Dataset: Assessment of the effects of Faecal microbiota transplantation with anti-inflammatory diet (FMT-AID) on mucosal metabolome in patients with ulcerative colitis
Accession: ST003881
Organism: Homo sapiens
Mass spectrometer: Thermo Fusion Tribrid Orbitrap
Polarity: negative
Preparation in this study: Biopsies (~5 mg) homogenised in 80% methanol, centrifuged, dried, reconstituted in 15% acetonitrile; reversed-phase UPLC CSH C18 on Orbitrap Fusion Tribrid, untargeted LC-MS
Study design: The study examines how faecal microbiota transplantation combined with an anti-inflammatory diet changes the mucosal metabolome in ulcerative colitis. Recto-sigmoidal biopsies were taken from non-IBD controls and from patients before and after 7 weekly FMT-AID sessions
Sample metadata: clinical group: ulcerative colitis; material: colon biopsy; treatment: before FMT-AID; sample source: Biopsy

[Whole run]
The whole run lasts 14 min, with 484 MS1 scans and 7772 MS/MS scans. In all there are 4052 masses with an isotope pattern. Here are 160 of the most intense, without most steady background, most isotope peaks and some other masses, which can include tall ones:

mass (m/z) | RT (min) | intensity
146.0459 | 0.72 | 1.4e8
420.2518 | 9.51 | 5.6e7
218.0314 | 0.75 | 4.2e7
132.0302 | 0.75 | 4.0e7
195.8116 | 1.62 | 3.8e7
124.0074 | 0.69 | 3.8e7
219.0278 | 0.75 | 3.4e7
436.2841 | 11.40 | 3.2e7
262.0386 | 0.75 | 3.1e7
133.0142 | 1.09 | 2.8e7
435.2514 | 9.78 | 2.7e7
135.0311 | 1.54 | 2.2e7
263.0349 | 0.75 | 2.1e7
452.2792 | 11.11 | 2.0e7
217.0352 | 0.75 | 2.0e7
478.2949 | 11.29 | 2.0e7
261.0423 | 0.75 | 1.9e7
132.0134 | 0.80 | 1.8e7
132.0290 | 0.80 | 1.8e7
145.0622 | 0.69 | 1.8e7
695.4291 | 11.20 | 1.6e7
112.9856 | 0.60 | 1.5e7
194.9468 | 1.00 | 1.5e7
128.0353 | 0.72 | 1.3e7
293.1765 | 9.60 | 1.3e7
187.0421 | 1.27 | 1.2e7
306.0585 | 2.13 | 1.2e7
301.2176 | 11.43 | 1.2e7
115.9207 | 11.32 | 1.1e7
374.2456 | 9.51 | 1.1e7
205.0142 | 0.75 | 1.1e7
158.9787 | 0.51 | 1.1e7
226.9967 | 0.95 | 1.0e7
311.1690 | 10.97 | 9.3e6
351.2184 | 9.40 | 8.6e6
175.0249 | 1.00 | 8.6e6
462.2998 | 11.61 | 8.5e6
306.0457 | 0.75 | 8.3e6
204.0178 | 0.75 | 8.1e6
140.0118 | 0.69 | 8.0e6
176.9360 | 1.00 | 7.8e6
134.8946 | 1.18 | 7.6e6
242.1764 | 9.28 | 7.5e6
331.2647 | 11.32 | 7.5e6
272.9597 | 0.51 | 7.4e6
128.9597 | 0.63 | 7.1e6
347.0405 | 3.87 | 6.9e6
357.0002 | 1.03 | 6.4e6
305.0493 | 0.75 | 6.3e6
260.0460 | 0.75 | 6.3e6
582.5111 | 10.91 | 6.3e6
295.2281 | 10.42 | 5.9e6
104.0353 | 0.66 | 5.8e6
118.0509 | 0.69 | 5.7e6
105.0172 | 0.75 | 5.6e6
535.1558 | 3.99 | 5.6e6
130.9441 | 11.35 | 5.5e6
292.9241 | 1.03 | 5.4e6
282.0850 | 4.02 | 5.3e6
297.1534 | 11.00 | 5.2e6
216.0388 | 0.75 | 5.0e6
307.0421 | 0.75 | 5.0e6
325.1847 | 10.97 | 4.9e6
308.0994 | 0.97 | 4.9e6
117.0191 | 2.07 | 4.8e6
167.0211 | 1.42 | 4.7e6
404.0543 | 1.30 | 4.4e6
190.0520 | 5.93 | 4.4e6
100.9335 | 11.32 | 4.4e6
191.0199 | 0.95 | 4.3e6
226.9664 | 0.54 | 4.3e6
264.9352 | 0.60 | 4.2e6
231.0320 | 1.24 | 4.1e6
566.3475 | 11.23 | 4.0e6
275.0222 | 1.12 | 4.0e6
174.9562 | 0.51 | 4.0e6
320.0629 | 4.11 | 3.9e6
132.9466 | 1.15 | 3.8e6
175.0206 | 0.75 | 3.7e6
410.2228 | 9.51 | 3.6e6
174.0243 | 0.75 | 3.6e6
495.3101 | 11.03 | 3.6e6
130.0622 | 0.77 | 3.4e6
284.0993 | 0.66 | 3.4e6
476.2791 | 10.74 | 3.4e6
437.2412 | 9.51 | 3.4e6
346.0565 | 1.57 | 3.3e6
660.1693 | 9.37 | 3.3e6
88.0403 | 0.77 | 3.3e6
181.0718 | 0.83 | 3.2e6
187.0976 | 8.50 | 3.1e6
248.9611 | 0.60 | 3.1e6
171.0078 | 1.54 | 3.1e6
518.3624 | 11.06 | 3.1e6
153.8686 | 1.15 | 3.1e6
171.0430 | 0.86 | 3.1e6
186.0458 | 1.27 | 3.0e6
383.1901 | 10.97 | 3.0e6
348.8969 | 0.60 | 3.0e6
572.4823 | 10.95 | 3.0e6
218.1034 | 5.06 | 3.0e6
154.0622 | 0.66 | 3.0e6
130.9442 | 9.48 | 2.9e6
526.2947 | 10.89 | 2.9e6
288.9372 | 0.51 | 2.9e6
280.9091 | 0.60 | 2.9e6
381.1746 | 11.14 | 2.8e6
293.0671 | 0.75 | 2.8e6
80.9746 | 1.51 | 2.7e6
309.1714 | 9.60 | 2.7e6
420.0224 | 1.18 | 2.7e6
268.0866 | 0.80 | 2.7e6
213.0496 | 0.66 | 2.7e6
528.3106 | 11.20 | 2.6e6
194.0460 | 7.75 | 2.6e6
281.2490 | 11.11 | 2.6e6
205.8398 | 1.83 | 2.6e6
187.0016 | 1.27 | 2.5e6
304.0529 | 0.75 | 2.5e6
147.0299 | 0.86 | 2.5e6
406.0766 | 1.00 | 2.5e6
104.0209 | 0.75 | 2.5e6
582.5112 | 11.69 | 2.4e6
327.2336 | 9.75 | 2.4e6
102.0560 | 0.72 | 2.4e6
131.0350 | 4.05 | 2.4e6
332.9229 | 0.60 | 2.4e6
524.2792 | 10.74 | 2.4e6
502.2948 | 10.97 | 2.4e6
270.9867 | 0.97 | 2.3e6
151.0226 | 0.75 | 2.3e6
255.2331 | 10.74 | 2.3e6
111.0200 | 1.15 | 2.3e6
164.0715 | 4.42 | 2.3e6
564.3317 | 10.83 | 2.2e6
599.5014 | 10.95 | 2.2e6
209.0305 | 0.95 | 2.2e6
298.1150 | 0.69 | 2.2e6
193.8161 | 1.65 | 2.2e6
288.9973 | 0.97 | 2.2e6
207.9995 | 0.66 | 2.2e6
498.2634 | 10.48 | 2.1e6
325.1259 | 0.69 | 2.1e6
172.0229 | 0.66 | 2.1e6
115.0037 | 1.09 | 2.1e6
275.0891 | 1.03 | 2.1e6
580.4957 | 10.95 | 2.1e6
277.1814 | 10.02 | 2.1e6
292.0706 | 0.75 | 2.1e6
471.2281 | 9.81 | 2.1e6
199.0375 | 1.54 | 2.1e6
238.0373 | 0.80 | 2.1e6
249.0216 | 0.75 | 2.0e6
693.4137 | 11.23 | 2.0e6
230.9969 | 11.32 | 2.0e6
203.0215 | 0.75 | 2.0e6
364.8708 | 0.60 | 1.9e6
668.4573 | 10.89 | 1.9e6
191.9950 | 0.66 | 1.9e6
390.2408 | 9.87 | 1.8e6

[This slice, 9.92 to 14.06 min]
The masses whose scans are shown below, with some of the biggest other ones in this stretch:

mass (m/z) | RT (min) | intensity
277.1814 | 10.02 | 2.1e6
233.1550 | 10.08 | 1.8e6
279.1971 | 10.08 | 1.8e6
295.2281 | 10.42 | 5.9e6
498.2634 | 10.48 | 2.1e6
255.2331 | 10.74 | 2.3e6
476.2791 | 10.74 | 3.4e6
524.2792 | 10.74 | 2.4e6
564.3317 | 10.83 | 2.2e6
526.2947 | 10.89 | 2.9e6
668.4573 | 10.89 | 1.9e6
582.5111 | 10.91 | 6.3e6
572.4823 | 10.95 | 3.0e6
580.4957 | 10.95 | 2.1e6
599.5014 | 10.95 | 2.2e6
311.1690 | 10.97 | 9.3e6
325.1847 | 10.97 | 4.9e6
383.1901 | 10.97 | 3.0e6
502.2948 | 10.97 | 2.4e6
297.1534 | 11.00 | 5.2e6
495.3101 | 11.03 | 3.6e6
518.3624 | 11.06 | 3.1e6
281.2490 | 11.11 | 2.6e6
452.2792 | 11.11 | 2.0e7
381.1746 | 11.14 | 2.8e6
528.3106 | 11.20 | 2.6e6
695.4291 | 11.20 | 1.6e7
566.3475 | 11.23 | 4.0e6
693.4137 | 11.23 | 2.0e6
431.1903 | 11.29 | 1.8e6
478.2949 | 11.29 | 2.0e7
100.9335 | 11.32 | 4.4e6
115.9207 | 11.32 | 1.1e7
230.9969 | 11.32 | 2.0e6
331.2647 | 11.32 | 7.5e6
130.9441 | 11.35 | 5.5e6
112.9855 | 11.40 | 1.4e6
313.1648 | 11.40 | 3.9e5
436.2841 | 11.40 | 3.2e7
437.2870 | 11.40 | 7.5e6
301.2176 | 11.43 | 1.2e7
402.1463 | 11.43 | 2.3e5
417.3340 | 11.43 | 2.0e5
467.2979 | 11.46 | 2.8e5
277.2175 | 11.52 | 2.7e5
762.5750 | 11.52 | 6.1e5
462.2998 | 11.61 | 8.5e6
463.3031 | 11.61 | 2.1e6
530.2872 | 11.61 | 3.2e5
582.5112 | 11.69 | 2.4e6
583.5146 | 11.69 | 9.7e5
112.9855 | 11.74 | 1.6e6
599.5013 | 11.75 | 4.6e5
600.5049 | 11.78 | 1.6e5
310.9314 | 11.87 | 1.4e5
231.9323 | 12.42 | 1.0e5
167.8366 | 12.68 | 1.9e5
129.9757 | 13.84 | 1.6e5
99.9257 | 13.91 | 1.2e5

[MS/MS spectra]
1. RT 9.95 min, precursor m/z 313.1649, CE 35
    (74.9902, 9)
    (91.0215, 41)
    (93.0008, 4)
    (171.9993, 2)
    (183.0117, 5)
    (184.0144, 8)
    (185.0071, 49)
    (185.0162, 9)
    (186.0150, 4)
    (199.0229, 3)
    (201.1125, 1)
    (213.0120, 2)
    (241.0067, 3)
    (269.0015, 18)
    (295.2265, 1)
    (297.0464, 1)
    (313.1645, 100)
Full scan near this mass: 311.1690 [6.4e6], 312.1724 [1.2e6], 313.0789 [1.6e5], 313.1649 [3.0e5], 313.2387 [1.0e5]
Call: Tentative composition C17H27O3S-. What was isolated is the M+2 isotope of that ion. The spectrum may be mixed.

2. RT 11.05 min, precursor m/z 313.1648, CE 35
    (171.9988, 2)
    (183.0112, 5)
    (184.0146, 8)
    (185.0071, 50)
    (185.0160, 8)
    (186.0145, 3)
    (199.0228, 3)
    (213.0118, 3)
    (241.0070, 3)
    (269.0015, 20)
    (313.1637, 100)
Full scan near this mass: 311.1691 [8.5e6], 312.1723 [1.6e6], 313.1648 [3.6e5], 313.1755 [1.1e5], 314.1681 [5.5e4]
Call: Tentative composition C17H27O3S-. What was isolated is the M+2 isotope of that ion.

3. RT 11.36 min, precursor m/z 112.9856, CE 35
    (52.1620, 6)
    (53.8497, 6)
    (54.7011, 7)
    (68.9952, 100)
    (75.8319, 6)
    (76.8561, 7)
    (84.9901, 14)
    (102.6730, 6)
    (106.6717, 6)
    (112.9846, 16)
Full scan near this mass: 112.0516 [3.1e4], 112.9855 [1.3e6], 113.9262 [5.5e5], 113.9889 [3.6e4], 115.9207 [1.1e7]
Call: [M-H]- of C2HF3O2, probably Trifluoroacetic acid, O=C(O)C(F)(F)F.
Ranked candidates for C2HF3O2 [M-H]-:
  Trifluoroacetic acid, O=C(O)C(F)(F)F: 81%
  other: 19%
Peak formulas, by exact mass:
  112.9846 = C2F3O2- (precursor)
  84.9901 = CF3O- (CO lost)
  68.9952 = CF3- (CO2 lost)

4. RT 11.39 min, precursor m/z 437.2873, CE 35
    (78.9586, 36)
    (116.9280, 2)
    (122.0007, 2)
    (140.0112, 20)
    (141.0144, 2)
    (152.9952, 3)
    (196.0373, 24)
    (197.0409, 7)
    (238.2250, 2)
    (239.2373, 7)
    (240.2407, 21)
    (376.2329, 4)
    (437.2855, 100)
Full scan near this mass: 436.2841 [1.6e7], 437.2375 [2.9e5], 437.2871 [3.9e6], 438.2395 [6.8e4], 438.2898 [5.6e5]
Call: Composition C21H43NO6P-; not identified further. What was isolated is the M+1 isotope of that ion.

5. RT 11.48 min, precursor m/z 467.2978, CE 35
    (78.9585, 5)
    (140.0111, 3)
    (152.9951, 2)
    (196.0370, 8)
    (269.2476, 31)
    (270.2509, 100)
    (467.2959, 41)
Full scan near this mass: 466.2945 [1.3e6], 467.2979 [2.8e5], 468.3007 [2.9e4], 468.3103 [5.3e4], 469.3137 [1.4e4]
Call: Composition C22H45NO7P-; not identified further. What was isolated is the M+1 isotope of that ion.

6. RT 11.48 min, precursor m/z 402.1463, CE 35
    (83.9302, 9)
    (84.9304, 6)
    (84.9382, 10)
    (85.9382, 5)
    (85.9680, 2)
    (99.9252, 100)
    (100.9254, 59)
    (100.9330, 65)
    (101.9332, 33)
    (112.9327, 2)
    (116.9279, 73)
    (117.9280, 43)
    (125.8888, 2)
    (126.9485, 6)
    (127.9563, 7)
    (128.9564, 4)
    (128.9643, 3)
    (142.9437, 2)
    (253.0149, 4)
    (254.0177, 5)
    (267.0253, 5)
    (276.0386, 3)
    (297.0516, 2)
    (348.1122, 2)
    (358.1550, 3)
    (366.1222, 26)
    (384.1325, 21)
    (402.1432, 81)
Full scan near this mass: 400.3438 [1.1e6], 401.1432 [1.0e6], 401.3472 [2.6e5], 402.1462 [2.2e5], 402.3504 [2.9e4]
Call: Losses from the precursor: H2O to 384.1325, 2 H2O to 366.1222. No confident formula. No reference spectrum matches.

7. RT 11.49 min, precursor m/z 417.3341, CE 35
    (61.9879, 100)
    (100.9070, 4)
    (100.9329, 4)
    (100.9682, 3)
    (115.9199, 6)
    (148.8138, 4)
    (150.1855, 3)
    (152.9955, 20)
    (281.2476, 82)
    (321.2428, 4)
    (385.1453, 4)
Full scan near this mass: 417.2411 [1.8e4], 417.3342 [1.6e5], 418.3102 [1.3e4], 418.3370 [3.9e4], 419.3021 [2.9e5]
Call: Candidate ion formulas, none certain: C22H45N2O5- 0.84. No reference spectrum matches.

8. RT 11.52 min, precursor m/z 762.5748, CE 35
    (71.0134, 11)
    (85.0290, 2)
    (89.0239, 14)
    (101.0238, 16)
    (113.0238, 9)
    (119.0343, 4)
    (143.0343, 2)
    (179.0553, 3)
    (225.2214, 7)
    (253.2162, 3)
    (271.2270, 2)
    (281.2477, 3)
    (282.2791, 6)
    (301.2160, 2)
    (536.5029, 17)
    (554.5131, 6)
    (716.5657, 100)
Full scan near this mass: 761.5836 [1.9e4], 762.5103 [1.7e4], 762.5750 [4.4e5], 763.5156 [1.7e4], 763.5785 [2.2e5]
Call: A weak lead: HexCer 34:0;O3, C40H79NO9, [M+HCOO]-.
Peak formulas, by exact mass:
  716.5657 = C40H78NO9- (CH2O2 lost)
  554.5131 = C34H68NO4-
  536.5029 = C34H66NO3-
  282.2791 = C18H36NO-
  225.2214 = C15H29O-
  119.0343 = C4H7O4-
  113.0238 = C5H5O3-
  101.0238 = C4H5O3-
  89.0239 = C3H5O3-
  71.0134 = C3H3O2-

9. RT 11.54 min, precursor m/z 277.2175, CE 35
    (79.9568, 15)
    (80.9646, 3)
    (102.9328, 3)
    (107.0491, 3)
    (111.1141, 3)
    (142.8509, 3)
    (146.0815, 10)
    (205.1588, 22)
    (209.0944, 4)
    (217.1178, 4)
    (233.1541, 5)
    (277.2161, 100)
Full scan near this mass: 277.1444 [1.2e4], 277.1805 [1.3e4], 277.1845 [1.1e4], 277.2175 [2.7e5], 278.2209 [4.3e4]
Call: Likely formula C18H30O2 ([M-H]-, ion C18H29O2-).

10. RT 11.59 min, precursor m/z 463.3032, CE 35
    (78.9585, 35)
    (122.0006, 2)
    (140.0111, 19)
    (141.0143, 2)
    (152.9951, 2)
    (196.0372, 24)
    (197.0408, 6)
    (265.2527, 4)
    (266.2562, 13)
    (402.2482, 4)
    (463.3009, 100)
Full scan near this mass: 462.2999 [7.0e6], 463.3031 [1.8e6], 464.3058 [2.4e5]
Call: Composition C23H45NO6P-; not identified further. Likely class: Glycerophospholipids. What was isolated is the M+1 isotope of that ion.

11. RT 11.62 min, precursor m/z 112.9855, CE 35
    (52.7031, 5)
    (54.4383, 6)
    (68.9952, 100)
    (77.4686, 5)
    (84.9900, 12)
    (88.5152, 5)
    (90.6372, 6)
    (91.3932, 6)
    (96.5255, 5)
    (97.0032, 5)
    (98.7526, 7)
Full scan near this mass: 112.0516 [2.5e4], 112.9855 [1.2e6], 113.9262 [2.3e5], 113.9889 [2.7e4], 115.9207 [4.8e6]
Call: [M-H]- of C2HF3O2; best candidate, uncertain: Trifluoroacetic acid, O=C(O)C(F)(F)F.
Ranked candidates for C2HF3O2 [M-H]-:
  Trifluoroacetic acid, O=C(O)C(F)(F)F: 60%
  2,2-difluoro-2-hydroxyacetyl fluoride, O=C(F)C(O)(F)F: 12%
  other: 28%
Peak formulas, by exact mass:
  84.9900 = CF3O- (CO lost)
  68.9952 = CF3- (CO2 lost)

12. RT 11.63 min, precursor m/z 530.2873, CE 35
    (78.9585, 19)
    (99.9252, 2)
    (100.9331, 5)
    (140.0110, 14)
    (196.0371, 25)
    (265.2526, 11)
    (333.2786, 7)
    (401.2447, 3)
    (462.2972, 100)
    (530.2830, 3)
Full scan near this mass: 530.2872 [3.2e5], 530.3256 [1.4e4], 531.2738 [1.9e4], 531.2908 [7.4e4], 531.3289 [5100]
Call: Likely the lipid LPE O-18:2 (C23H46NO6P, [M-H+HCOONa]-). Another ion of the same compound would help confirm this.
Peak formulas, by exact mass:
  530.2830 = C24H46NNaO8P- (precursor)
  462.2972 = C23H45NO6P- (CHNaO2 lost)
  333.2786 = C22H37O2-
  265.2526 = C18H33O-
  78.9585 = O3P-

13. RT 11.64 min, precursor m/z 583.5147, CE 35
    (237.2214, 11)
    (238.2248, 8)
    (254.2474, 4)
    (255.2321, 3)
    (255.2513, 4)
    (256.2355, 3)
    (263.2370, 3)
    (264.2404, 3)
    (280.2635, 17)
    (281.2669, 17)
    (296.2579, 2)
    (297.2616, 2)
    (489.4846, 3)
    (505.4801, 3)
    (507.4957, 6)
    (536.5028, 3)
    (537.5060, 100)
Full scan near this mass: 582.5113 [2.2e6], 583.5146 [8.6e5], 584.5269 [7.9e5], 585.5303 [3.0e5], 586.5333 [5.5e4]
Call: Composition C35H68NO5-; not identified further. What was isolated is the M+1 isotope of that ion.

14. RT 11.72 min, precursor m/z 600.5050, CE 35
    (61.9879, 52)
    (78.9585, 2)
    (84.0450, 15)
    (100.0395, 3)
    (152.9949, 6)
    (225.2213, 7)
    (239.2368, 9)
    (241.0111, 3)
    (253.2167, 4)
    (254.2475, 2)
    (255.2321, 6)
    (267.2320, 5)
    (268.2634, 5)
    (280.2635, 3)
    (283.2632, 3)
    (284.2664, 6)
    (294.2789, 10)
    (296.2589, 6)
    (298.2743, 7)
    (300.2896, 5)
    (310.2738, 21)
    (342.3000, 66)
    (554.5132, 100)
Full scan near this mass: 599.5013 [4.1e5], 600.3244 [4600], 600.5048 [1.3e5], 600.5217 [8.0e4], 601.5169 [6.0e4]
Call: Candidate ion formulas, none certain: C35H70NO4S- 0.10. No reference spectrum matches.

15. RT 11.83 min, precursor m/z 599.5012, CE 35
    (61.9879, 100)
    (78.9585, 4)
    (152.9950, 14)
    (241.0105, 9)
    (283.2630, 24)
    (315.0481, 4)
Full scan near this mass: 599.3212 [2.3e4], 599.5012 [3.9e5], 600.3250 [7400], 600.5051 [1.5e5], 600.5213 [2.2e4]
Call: Candidate ion formulas, none certain: C34H67N2O6- 0.64. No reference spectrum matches.

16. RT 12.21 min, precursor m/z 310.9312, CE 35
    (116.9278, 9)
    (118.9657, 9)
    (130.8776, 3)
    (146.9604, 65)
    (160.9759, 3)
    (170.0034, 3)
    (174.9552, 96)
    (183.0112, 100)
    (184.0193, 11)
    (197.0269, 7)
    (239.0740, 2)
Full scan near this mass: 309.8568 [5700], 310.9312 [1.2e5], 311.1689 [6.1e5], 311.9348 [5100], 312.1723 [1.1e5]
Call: Likely inorganic or metal-containing ion. The spectrum may be mixed.

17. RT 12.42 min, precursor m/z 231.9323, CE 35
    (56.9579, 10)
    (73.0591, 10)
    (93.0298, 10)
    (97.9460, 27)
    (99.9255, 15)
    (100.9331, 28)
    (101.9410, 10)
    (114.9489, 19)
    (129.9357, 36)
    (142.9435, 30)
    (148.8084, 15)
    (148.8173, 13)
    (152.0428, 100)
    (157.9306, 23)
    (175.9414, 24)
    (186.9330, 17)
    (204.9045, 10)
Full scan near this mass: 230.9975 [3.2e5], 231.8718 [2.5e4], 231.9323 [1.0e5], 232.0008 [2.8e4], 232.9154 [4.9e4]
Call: Likely inorganic or metal-containing ion.

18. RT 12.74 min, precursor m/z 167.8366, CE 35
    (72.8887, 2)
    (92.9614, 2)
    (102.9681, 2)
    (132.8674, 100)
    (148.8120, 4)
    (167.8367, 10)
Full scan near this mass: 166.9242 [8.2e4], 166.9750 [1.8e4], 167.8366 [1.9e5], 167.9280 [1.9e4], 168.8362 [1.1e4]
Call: Likely inorganic or metal-containing ion.

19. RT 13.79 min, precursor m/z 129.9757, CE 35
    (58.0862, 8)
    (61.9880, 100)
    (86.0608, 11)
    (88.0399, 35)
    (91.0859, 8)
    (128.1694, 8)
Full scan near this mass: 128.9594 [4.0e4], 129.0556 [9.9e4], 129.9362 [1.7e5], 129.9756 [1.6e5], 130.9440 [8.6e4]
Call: No confident formula. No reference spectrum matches. The spectrum may be mixed.

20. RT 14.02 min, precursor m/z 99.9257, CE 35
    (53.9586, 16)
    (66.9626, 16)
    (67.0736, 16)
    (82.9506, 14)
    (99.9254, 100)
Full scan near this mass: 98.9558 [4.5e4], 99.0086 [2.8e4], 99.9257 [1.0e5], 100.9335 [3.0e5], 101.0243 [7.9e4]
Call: Likely inorganic or metal-containing ion.

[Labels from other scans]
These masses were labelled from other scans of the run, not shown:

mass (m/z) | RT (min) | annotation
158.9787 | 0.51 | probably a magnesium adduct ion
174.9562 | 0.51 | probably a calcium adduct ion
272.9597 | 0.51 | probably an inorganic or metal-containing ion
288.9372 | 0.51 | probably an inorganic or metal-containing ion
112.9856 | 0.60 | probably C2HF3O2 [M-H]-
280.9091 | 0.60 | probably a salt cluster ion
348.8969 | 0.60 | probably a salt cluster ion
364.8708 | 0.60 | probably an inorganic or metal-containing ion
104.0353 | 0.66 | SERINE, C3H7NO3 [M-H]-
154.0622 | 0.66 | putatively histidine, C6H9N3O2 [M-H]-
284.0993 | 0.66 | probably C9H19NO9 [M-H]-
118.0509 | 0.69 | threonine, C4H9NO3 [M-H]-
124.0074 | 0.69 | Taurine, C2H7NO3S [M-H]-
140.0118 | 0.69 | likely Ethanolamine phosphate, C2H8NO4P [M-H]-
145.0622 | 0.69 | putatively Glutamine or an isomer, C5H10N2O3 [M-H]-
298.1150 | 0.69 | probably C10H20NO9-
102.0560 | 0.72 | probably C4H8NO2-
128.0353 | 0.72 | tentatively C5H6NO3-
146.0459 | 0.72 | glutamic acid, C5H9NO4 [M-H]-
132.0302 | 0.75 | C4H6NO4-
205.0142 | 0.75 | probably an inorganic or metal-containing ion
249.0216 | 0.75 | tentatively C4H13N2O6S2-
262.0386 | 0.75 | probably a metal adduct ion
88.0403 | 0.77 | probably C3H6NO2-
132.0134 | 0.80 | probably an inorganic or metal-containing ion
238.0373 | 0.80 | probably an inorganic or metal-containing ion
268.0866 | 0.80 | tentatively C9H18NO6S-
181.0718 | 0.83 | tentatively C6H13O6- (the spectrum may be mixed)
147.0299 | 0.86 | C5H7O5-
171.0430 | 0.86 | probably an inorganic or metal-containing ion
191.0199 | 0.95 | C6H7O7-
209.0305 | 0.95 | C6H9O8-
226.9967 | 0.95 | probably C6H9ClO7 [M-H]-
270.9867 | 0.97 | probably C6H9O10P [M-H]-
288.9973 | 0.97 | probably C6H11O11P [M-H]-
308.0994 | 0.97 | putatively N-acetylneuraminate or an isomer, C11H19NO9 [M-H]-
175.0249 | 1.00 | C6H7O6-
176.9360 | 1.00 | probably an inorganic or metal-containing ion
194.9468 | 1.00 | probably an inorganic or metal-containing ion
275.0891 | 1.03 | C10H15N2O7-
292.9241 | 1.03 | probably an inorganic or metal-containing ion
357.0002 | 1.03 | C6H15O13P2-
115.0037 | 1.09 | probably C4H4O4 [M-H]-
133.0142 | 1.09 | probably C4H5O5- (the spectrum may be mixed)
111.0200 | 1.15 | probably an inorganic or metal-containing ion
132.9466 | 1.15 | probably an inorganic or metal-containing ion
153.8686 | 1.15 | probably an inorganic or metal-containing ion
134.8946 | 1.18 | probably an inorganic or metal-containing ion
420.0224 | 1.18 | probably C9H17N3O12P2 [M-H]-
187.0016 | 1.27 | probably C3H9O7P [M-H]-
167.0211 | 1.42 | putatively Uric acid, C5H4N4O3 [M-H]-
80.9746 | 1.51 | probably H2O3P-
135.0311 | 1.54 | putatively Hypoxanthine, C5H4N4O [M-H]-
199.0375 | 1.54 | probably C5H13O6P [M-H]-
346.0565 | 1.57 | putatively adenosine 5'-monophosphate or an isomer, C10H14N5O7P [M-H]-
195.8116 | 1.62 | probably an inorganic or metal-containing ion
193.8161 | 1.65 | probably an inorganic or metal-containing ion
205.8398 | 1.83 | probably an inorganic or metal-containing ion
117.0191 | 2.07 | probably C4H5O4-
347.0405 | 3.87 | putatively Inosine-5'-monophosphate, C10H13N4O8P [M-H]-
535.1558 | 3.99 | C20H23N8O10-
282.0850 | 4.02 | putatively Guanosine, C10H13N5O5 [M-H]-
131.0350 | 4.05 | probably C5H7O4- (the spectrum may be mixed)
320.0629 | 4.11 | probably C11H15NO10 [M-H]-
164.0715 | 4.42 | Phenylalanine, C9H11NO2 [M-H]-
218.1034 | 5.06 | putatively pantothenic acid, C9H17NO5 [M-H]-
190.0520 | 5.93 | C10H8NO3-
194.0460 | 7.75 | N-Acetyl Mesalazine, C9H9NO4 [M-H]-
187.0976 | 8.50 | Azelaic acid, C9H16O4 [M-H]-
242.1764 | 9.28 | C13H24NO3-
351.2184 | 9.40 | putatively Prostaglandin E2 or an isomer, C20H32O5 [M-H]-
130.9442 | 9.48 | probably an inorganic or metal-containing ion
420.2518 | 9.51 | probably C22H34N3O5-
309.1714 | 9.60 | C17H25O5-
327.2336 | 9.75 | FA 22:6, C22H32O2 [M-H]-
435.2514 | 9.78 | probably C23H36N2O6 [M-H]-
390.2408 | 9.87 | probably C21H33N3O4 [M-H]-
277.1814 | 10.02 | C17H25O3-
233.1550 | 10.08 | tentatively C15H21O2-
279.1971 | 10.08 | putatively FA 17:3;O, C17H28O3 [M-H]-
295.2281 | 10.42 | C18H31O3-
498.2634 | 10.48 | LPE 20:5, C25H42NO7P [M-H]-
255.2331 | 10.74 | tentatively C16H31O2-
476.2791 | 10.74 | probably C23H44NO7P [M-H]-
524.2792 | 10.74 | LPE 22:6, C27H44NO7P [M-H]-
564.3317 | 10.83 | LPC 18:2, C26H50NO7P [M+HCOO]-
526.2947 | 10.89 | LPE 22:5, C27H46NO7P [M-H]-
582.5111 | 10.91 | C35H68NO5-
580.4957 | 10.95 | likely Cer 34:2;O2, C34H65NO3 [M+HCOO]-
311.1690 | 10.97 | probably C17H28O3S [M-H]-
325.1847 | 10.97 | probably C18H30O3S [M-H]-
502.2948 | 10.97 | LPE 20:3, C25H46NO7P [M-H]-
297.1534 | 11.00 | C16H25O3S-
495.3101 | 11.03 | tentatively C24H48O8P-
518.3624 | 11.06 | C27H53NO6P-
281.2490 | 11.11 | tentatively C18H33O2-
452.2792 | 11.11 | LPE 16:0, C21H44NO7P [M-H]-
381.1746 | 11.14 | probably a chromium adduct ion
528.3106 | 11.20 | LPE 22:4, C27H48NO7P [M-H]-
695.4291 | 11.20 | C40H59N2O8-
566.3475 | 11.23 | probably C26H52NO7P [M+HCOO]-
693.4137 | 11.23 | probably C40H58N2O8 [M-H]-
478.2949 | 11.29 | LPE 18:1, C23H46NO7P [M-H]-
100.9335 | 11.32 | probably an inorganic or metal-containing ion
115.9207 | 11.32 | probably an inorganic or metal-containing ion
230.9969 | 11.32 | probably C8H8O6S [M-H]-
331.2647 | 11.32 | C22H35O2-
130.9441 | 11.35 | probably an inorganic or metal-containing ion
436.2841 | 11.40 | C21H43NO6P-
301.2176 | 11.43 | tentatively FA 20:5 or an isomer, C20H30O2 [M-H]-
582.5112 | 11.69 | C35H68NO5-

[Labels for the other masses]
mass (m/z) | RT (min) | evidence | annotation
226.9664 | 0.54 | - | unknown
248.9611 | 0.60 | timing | probably [2M+Na-2H]- of the molecule that gives 112.9856 (C2HF3O2)
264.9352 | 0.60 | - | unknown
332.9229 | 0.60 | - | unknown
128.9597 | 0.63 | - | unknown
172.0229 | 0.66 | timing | probably [M-H+HCOONa]- of the molecule that gives 104.0353 (SERINE)
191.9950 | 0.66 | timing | probably [M-H+HCOONa]- of the molecule that gives 124.0074 (Taurine)
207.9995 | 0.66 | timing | probably [M-H+HCOONa]- of the molecule that gives 140.0118 (likely Ethanolamine phosphate)
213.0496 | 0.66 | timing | probably [M-H+HCOONa]- of the molecule that gives 145.0622 (putatively Glutamine or an isomer)
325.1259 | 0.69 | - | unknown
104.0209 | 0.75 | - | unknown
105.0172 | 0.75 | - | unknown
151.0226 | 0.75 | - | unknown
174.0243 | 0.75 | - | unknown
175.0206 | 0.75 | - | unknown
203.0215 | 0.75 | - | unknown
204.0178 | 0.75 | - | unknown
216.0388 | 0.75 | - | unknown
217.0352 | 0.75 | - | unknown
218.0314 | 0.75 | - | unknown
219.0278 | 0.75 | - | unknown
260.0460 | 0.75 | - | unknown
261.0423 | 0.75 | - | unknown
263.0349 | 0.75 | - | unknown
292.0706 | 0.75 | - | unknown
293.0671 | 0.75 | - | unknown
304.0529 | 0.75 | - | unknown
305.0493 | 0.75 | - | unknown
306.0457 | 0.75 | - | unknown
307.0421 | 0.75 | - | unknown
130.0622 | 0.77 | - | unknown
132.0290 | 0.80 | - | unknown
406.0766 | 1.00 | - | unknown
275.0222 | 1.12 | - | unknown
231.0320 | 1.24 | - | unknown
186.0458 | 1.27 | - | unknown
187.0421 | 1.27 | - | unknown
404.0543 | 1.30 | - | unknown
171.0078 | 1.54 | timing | probably [M+Cl]- of the molecule that gives 135.0311 (putatively Hypoxanthine)
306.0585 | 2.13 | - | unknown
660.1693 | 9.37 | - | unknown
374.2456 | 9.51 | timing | probably [M-H]- of the molecule that gives 420.2518 (C21H33N3O3)
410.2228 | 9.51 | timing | probably [M+Cl]- of the molecule that gives 420.2518 (C21H33N3O3)
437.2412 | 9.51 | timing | probably [M+NO3]- of the molecule that gives 420.2518 (C21H33N3O3)
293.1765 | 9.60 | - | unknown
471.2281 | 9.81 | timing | probably [M+Cl]- of the molecule that gives 435.2514 (C23H36N2O6)
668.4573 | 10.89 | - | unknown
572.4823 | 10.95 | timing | probably [M+Cl]- of the molecule that gives 582.5111 (C34H67NO3)
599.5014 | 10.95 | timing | probably [M+NO3]- of the molecule that gives 582.5111 (C34H67NO3)
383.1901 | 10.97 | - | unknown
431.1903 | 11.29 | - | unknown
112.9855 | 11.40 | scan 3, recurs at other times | likely Trifluoroacetic acid, C2HF3O2 [M-H]-, usually a lab contaminant (perhaps background, or a peak's tail)
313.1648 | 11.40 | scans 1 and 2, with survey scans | probably an isotope peak of 311.1690
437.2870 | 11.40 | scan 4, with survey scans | probably an isotope peak of 436.2841
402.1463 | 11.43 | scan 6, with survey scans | probably an isotope peak of 401.1431
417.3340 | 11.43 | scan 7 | unknown
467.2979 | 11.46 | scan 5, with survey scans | probably an isotope peak of 466.2945
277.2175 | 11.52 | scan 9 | probably C18H30O2 [M-H]-
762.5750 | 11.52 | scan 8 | tentatively HexCer 34:0;O3, C40H79NO9 [M+HCOO]-
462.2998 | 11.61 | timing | probably [M-H]- of the molecule that gives 530.2872 (likely LPE O-18:2)
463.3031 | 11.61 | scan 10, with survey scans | probably an isotope peak of 462.2998
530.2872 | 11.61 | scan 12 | likely LPE O-18:2, C23H46NO6P [M-H+HCOONa]-
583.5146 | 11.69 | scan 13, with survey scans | probably an isotope peak of 582.5112
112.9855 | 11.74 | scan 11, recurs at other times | tentatively Trifluoroacetic acid, C2HF3O2 [M-H]-, usually a lab contaminant (perhaps background, or a peak's tail)
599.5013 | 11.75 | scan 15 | unknown
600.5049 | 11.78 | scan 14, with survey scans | probably an isotope peak of 599.5013
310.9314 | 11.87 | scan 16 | probably an inorganic or metal-containing ion
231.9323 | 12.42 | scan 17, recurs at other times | probably an inorganic or metal-containing ion (perhaps background, or a peak's tail)
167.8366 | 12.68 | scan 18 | probably an inorganic or metal-containing ion
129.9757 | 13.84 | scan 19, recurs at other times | unknown (perhaps background, or a peak's tail)
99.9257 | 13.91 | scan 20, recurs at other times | probably an inorganic or metal-containing ion (perhaps background, or a peak's tail)

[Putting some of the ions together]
- At 0.60 min, 2 masses probably come from one molecule, C2HF3O2: 112.9856 [M-H]- and 248.9611 [2M+Na-2H]-.
- At 0.66 min, 2 masses probably come from one molecule, SERINE (C3H7NO3): 104.0353 [M-H]- and 172.0229 [M-H+HCOONa]-.
- At 0.69 min, 2 masses probably come from one molecule, Taurine (C2H7NO3S): 124.0074 [M-H]- and 191.9950 [M-H+HCOONa]-.
- At 0.69 min, 2 masses probably come from one molecule, putatively Glutamine or an isomer (C5H10N2O3): 145.0622 [M-H]- and 213.0496 [M-H+HCOONa]-.
- At 0.69 min, 2 masses probably come from one molecule, likely Ethanolamine phosphate (C2H8NO4P): 140.0118 [M-H]- and 207.9995 [M-H+HCOONa]-.
- At 1.54 min, 2 masses probably come from one molecule, putatively Hypoxanthine (C5H4N4O): 135.0311 [M-H]- and 171.0078 [M+Cl]-.
- At 9.51 min, 4 masses probably come from one molecule, C21H33N3O3: 420.2518 [M+HCOO]-, 374.2456 [M-H]-, 410.2228 [M+Cl]- and 437.2412 [M+NO3]-.
- At 9.78 min, 2 masses probably come from one molecule, C23H36N2O6: 435.2514 [M-H]- and 471.2281 [M+Cl]-.
- At 10.91 min, 3 masses probably come from one molecule, C34H67NO3: 582.5111 [M+HCOO]-, 572.4823 [M+Cl]- and 599.5014 [M+NO3]-.
- At 11.61 min, 2 masses probably come from one molecule, likely LPE O-18:2 (C23H46NO6P): 530.2872 [M-H+HCOONa]- and 462.2998 [M-H]-.